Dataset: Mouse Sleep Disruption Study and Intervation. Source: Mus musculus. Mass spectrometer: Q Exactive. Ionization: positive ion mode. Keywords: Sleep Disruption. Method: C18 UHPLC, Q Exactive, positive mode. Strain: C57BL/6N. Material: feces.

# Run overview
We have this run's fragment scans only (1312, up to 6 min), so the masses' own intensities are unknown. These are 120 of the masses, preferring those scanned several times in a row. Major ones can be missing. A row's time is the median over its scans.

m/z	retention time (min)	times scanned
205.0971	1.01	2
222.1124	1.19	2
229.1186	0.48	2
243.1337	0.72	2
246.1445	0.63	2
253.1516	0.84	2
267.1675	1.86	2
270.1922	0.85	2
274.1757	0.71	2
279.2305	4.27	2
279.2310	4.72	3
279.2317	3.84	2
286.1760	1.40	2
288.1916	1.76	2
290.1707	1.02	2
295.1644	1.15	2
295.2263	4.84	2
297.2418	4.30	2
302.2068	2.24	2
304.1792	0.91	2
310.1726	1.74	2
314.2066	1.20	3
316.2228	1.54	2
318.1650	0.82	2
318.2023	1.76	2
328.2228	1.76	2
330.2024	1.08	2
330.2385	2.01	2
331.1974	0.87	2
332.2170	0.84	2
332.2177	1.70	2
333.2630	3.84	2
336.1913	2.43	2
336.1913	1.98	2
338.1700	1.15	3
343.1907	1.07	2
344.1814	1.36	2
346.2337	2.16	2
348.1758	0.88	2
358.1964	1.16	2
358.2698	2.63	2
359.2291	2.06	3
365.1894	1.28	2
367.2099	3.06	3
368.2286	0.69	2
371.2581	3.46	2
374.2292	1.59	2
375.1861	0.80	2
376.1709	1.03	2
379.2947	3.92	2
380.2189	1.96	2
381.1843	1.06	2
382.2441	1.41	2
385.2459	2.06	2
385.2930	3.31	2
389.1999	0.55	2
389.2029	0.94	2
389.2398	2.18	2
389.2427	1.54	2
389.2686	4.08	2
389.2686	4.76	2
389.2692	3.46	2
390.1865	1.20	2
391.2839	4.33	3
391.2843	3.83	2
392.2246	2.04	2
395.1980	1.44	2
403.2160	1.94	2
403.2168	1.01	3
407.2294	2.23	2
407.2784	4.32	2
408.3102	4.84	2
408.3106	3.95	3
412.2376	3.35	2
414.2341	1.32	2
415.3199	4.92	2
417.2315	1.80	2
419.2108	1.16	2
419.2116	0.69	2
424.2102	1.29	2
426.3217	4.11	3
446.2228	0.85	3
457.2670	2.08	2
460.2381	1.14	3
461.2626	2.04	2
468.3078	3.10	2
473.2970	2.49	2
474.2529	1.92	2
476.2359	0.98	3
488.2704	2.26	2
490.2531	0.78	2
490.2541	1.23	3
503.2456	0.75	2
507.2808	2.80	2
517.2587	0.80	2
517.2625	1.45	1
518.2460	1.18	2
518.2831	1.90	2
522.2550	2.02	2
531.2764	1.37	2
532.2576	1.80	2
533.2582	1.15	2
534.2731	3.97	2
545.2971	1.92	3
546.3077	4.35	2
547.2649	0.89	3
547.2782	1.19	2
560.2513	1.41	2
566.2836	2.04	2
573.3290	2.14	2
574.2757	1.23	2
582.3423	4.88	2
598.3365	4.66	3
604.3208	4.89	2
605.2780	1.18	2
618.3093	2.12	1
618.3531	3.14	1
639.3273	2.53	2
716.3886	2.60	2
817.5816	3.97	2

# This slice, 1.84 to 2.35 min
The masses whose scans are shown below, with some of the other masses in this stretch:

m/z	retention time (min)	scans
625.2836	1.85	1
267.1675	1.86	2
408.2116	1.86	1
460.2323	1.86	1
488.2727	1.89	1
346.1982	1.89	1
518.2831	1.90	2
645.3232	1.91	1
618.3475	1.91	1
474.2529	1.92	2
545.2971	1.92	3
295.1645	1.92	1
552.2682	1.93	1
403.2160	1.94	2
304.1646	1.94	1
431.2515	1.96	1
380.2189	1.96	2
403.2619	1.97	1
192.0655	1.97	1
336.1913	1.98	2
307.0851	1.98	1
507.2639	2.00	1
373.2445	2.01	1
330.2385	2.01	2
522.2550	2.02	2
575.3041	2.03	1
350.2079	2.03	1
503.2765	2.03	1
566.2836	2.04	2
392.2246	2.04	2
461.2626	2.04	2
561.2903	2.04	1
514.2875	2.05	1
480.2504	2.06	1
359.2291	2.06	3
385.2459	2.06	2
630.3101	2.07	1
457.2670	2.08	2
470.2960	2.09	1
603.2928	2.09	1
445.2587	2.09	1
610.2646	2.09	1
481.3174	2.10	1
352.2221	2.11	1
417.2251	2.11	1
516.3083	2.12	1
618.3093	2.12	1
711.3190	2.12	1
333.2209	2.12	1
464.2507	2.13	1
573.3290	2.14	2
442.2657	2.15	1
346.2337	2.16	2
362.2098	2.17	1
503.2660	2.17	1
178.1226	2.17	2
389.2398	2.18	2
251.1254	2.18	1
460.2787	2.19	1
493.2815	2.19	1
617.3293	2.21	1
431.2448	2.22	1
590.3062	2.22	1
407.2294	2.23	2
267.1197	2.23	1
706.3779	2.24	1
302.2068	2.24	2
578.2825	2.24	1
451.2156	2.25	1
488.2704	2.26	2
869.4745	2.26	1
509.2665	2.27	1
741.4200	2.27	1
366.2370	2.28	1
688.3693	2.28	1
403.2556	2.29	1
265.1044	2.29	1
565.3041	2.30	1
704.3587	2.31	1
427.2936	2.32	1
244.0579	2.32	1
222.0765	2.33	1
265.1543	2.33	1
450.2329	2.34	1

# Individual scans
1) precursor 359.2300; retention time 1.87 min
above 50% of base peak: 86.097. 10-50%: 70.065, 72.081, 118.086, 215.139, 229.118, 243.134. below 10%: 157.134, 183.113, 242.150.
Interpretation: [M+H]+ of C16H30N4O5; a weak lead is Ile-Gln-Val, CCC(C)C(N)C(=O)NC(CCC(N)=O)C(=O)NC(C(=O)O)C(C)C or something close to it. (p = 0.52). Class: Carboxylic acids and derivatives.
Ranked candidates for C16H30N4O5 [M+H]+: Ile-Gln-Val, CCC(C)C(N)C(=O)NC(CCC(N)=O)C(=O)NC(C(=O)O)C(C)C (38%) | Leu-Gln-Val, CC(C)CC(N)C(=O)NC(CCC(N)=O)C(=O)NC(C(=O)O)C(C)C (11%) | not listed (51%)

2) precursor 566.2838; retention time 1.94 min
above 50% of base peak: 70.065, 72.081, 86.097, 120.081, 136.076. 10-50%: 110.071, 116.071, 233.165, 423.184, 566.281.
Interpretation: Tentative composition C26H40N5O9+. A better scan would help confirm this. (p = 0.71)

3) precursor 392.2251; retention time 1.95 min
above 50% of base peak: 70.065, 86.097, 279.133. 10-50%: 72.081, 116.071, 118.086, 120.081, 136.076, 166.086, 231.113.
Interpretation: Small ions: 118.086 C5H12NO2+, 116.071 C5H10NO2+, 86.097 C5H12N+, 72.081 C4H10N+, 70.065 C4H8N+. Commonly read as 86.097 (leucine or isoleucine immonium), 70.065 (proline immonium), though other structures fit.

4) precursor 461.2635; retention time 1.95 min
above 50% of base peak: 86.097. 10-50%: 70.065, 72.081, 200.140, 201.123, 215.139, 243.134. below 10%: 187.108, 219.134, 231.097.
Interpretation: Small ions: 86.097 C5H12N+, 72.081 C4H10N+, 70.065 C4H8N+. Commonly read as 86.097 (leucine or isoleucine immonium), 70.065 (proline immonium), though other structures fit.

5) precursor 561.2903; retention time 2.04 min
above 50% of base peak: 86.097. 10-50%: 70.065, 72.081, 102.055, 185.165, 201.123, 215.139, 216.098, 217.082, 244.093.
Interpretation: Small ions: 102.055 C4H8NO2+, 86.097 C5H12N+, 72.081 C4H10N+, 70.065 C4H8N+. Commonly read as 86.097 (leucine or isoleucine immonium), 70.065 (proline immonium), though other structures fit.

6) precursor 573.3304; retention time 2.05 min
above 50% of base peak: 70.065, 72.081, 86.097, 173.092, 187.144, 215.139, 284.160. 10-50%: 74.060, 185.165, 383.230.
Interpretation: Tentative composition C30H45N4O7+. This ion alone may not settle the call. (p = 0.59)

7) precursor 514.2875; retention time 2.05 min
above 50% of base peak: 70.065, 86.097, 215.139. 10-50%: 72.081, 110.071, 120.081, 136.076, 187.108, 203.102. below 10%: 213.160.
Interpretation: Tentative composition C23H40N5O8+. (p = 0.69)

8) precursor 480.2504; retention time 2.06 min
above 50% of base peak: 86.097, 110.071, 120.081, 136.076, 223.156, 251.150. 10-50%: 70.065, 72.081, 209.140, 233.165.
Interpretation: Small ions: 86.097 C5H12N+, 72.081 C4H10N+, 70.065 C4H8N+. Commonly read as 86.097 (leucine or isoleucine immonium), 70.065 (proline immonium), though other structures fit.

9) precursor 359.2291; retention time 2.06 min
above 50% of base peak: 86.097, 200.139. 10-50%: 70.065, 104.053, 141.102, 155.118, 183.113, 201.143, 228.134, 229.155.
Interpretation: [M+H]+ of C16H30N4O5; a weak lead is Asn-Leu-Ile, CCC(C)C(NC(=O)C(CC(C)C)NC(=O)C(N)CC(N)=O)C(=O)O or something close to it. (p = 0.52) Class: Polypeptides.

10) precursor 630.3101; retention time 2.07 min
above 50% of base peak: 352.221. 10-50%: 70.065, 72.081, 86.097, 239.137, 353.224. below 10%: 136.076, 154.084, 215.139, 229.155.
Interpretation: Small ions: 136.076 C8H10NO+, 86.097 C5H12N+, 72.081 C4H10N+, 70.065 C4H8N+. Commonly read as 86.097 (leucine or isoleucine immonium), 70.065 (proline immonium), though other structures fit.

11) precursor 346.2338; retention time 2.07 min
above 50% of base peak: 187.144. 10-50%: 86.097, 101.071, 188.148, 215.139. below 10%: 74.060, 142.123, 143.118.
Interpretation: Assigned product ions: 187.144 C9H19N2O2+, 86.097 C5H12N+. Likely formula C16H31N3O5 ([M+H]+, ion C16H32N3O5+). (p = 0.98). Class: Polypeptides.
Ranked candidates for C16H31N3O5 [M+H]+: Thr-Ile-Ile, CCC(C)C(NC(=O)C(NC(=O)C(N)C(C)O)C(C)CC)C(=O)O (13%) | Thr-Ile-Leu, CCC(C)C(NC(=O)C(N)C(C)O)C(=O)NC(CC(C)C)C(=O)O (7%) | Thr-Leu-Ile, CCC(C)C(NC(=O)C(CC(C)C)NC(=O)C(N)C(C)O)C(=O)O (5%) | not listed (75%)

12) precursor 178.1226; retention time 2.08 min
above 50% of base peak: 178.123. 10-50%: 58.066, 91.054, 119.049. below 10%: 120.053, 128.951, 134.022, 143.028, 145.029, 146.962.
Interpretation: Neutral losses: C3H9N to 119.049. Likely trimethyl(phenacyl)azanium, C[N+](C)(C)CC(=O)c1ccccc1 (C11H16NO, [M]+). A better scan would help confirm this. (p = 0.72).
Ranked candidates for C11H16NO [M]+: trimethyl(phenacyl)azanium, C[N+](C)(C)CC(=O)c1ccccc1 (72%) | not listed (28%)

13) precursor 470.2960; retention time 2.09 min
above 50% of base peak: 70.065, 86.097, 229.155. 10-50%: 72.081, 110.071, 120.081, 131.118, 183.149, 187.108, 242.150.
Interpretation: Peaks explained: 229.155 C11H21N2O3+, 187.108 C8H15N2O3+, 110.071 C5H8N3+, 86.097 C5H12N+, 72.081 C4H10N+, 70.065 C4H8N+. [M+H]+ of C22H39N5O6; a weak lead is CCC(C)C(NC(=O)C1CCCN1C(=O)C(CCC(N)=O)NC(=O)C(N)CC(C)C)C(=O)O or something close to it. (p = 0.52)

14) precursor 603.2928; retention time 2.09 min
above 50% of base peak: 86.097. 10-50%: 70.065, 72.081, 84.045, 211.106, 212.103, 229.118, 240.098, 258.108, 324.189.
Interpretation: [2M+H]+ of C16H19N3O3; a weak lead is trp-pro, NC(Cc1c[nH]c2ccccc12)C(=O)N1CCCC1C(=O)O or something close to it. This ion alone may not settle the call. (p = 0.52)

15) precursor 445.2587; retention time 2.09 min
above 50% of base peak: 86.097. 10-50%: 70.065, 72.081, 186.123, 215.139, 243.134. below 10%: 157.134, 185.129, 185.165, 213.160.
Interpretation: Small ions: 157.134 C8H17N2O+, 86.097 C5H12N+, 72.081 C4H10N+, 70.065 C4H8N+. Commonly read as 86.097 (leucine or isoleucine immonium), though other structures fit.

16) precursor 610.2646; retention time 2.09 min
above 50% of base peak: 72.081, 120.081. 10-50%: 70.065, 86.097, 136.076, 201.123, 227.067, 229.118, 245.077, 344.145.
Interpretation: Small ions: 86.097 C5H12N+, 72.081 C4H10N+, 70.065 C4H8N+. Commonly read as 86.097 (leucine or isoleucine immonium), 70.065 (proline immonium), though other structures fit.

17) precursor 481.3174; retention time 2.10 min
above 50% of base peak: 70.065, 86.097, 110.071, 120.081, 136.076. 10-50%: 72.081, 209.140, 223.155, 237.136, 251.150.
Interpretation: Small ions: 86.097 C5H12N+, 72.081 C4H10N+, 70.065 C4H8N+. Commonly read as 86.097 (leucine or isoleucine immonium), 70.065 (proline immonium), though other structures fit.

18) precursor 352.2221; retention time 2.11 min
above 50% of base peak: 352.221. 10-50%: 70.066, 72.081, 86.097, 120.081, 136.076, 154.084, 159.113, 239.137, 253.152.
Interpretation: Likely formula C16H31N3O4 ([M+Na]+, ion C16H31N3NaO4+). (p = 0.74).
Ranked candidates for C16H31N3O4 [M+Na]+: Val-Val-Ile, CCC(C)C(NC(=O)C(NC(=O)C(N)C(C)C)C(C)C)C(=O)O (10%) | Val-Val-Leu, CC(C)CC(NC(=O)C(NC(=O)C(N)C(C)C)C(C)C)C(=O)O (3%) | not listed (87%)

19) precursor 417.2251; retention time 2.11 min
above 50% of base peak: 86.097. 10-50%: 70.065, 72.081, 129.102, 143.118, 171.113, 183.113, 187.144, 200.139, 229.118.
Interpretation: Small ions: 86.097 C5H12N+, 72.081 C4H10N+, 70.065 C4H8N+. Commonly read as 86.097 (leucine or isoleucine immonium), 70.065 (proline immonium), though other structures fit.

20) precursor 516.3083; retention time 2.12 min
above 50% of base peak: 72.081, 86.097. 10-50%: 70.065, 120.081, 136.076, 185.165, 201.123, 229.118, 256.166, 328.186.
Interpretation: Small ions: 136.076 C8H10NO+, 86.097 C5H12N+, 72.081 C4H10N+, 70.065 C4H8N+. Commonly read as 86.097 (leucine or isoleucine immonium), 70.065 (proline immonium), though other structures fit.

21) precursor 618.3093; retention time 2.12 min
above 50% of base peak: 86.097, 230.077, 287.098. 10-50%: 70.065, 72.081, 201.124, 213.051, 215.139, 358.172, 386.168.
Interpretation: Small ions: 86.097 C5H12N+, 72.081 C4H10N+, 70.065 C4H8N+. Commonly read as 86.097 (leucine or isoleucine immonium), 70.065 (proline immonium), though other structures fit.

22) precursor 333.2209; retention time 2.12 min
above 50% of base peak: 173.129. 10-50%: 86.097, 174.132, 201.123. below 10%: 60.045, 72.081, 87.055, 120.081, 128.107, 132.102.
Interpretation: Likely formula C15H29N3O5 ([M+H]+, ion C15H30N3O5+). The selected precursor is its M+1 isotope peak. (p = 0.92)

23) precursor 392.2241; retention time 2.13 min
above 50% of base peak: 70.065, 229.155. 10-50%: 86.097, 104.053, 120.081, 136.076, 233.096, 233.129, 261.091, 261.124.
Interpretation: Small ions: 86.097 C5H12N+, 70.065 C4H8N+. Commonly read as 86.097 (leucine or isoleucine immonium), 70.065 (proline immonium), though other structures fit.

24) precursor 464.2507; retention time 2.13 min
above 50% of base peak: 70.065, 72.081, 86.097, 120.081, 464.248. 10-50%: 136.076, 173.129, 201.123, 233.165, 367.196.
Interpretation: Tentative composition C20H35N5NaO6+. This ion alone may not settle the call. (p = 0.67)

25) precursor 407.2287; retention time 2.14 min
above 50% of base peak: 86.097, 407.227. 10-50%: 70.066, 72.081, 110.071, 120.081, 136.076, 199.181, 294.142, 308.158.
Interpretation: Likely formula C20H30N4O5 ([M+H]+, ion C20H31N4O5+). A better scan would help confirm this. (p = 0.85).
Ranked candidates for C20H30N4O5 [M+H]+: Ile-Gln-Phe, CCC(C)C(N)C(=O)NC(CCC(N)=O)C(=O)NC(Cc1ccccc1)C(=O)O (29%) | Leu-Gln-Phe, CC(C)CC(N)C(=O)NC(CCC(N)=O)C(=O)NC(Cc1ccccc1)C(=O)O (9%) | not listed (62%)

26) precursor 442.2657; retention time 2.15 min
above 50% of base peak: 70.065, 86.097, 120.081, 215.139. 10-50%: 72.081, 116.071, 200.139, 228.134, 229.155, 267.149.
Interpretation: Likely formula C20H35N5O6 ([M+H]+, ion C20H36N5O6+). A better scan would help confirm this. (p = 0.92)

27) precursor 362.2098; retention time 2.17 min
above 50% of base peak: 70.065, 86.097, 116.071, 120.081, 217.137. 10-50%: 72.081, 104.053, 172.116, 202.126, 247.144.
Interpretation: Likely formula C16H31N3O4S ([M+H]+, ion C16H32N3O4S+). (p = 0.82).
Ranked candidates for C16H31N3O4S [M+H]+: Met-Ile-Val, CCC(C)C(NC(=O)C(N)CCSC)C(=O)NC(C(=O)O)C(C)C (11%) | Met-Leu-Val, CSCCC(N)C(=O)NC(CC(C)C)C(=O)NC(C(=O)O)C(C)C (9%) | not listed (80%)

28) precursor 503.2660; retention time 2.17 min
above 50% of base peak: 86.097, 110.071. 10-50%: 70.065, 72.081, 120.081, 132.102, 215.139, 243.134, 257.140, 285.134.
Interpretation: Small ions: 132.102 C6H14NO2+, 86.097 C5H12N+, 72.081 C4H10N+, 70.065 C4H8N+. Commonly read as 86.097 (leucine or isoleucine immonium), 70.065 (proline immonium), though other structures fit.

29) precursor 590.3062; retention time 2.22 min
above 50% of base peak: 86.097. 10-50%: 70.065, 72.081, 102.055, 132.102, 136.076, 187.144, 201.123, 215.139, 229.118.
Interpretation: Small ions: 102.055 C4H8NO2+, 86.097 C5H12N+, 72.081 C4H10N+, 70.065 C4H8N+. Commonly read as 86.097 (leucine or isoleucine immonium), 70.065 (proline immonium), though other structures fit.

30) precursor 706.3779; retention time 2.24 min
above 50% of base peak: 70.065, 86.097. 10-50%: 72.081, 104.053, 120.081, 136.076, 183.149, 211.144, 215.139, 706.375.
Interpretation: Small ions: 136.076 C8H10NO+, 86.097 C5H12N+, 72.081 C4H10N+, 70.065 C4H8N+. Commonly read as 136.076 (tyrosine immonium), 86.097 (leucine or isoleucine immonium), 70.065 (proline immonium), though other structures fit.

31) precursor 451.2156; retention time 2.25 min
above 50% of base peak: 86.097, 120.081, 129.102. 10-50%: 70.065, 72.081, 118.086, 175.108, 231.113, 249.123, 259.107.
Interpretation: Likely formula C21H30N4O7 ([M+H]+, ion C21H31N4O7+). (p = 0.79)

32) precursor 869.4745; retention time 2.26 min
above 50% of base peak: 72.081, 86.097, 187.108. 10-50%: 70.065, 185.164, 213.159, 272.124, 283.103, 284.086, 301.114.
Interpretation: Small ions: 86.097 C5H12N+, 72.081 C4H10N+, 70.065 C4H8N+. Commonly read as 86.097 (leucine or isoleucine immonium), 70.065 (proline immonium), though other structures fit.

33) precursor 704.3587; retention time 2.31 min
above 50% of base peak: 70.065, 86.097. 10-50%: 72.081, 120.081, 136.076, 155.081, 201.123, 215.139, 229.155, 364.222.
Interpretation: Small ions: 86.097 C5H12N+, 72.081 C4H10N+, 70.065 C4H8N+. Commonly read as 86.097 (leucine or isoleucine immonium), 70.065 (proline immonium), though other structures fit. Ranked ion formulas (unconfirmed): C32H54N3O14+, score 0.13.

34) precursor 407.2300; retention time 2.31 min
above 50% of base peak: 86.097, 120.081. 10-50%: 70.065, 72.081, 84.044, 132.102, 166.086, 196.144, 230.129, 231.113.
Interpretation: [M+H]+ of C20H30N4O5; a weak lead is Gln-Leu-Phe, CC(C)CC(NC(=O)C(N)CCC(N)=O)C(=O)NC(Cc1ccccc1)C(=O)O or something close to it. (p = 0.52). Class: Polypeptides.
Ranked candidates for C20H30N4O5 [M+H]+: Gln-Leu-Phe, CC(C)CC(NC(=O)C(N)CCC(N)=O)C(=O)NC(Cc1ccccc1)C(=O)O (22%) | Gln-Ile-Phe, CCC(C)C(NC(=O)C(N)CCC(N)=O)C(=O)NC(Cc1ccccc1)C(=O)O (7%) | not listed (71%)

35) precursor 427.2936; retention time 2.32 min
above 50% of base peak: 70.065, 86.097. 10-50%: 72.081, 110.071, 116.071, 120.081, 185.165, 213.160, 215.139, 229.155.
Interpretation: Tentative composition C21H39N4O5+. A better scan would help confirm this. (p = 0.55)

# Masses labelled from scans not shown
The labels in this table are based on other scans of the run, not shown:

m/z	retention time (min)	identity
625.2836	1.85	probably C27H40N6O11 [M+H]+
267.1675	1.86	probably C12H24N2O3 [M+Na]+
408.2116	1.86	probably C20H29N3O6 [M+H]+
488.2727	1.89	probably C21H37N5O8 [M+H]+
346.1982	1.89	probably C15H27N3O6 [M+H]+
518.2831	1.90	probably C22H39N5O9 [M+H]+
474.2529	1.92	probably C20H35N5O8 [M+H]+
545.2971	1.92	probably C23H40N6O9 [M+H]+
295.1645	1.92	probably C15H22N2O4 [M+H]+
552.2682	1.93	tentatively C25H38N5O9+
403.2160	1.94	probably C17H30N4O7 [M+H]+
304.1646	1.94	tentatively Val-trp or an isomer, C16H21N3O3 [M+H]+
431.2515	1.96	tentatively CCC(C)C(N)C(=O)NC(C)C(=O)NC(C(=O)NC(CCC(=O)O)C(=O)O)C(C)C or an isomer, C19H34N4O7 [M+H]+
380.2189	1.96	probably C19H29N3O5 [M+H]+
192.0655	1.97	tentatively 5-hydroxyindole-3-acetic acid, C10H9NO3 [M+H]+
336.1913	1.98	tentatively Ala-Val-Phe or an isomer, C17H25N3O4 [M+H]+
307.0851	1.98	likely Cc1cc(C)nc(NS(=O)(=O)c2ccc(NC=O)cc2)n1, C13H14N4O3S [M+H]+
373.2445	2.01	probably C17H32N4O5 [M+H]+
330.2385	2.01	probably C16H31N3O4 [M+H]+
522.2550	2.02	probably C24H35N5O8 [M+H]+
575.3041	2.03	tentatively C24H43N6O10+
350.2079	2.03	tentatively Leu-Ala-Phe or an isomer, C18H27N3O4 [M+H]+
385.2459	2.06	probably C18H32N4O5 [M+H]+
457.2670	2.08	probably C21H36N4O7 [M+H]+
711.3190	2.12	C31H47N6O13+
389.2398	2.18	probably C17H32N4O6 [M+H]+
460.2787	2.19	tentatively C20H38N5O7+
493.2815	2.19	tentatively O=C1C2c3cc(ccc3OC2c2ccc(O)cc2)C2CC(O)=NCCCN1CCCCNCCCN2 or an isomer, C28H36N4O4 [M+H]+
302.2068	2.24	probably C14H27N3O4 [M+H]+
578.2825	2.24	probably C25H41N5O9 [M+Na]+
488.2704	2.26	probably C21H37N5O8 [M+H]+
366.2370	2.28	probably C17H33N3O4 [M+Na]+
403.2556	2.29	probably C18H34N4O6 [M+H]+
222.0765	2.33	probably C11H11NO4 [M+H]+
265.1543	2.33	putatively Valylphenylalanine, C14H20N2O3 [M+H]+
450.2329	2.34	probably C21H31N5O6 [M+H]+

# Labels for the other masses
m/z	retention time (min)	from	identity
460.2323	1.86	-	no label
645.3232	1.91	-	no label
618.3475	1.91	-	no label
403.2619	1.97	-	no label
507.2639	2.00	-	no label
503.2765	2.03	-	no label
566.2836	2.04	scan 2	tentatively C26H40N5O9+
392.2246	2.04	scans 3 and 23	no label
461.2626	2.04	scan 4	no label
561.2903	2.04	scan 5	no label
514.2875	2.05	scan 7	tentatively C23H40N5O8+
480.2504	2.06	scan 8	no label
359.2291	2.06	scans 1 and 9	tentatively Ile-Gln-Val or an isomer, C16H30N4O5 [M+H]+
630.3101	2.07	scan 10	no label
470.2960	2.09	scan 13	tentatively CCC(C)C(NC(=O)C1CCCN1C(=O)C(CCC(N)=O)NC(=O)C(N)CC(C)C)C(=O)O or an isomer, C22H39N5O6 [M+H]+
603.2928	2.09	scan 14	tentatively trp-pro or an isomer, C16H19N3O3 [2M+H]+
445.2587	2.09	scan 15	no label
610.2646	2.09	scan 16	no label
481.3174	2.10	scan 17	no label
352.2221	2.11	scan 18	probably C16H31N3O4 [M+Na]+
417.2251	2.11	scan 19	no label
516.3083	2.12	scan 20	no label
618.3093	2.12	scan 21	no label
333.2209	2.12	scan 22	perhaps an isotope peak of C15H30N3O5+
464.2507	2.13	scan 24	tentatively C20H35N5NaO6+
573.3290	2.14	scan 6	tentatively C30H45N4O7+
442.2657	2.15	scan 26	probably C20H35N5O6 [M+H]+
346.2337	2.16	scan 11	probably C16H31N3O5 [M+H]+
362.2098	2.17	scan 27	probably C16H31N3O4S [M+H]+
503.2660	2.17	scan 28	no label
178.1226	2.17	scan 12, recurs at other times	likely trimethyl(phenacyl)azanium, C11H16NO [M]+ (perhaps background, or a peak's tail)
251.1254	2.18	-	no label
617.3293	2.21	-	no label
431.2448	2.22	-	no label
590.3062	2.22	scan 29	no label
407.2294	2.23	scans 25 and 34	tentatively Gln-Leu-Phe or an isomer, C20H30N4O5 [M+H]+
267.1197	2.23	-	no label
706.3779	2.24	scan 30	no label
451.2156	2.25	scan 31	probably C21H30N4O7 [M+H]+
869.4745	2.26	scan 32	no label
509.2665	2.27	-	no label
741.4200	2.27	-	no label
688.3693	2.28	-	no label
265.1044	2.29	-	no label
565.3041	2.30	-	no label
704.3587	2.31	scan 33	no label
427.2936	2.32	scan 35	tentatively C21H39N4O5+
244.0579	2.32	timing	probably [M+Na]+ of the molecule that gives 222.0765 (C11H11NO4)

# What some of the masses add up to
- At 2.33 min, 2 masses probably come from one molecule, C11H11NO4: 222.0765 [M+H]+ and 244.0579 [M+Na]+.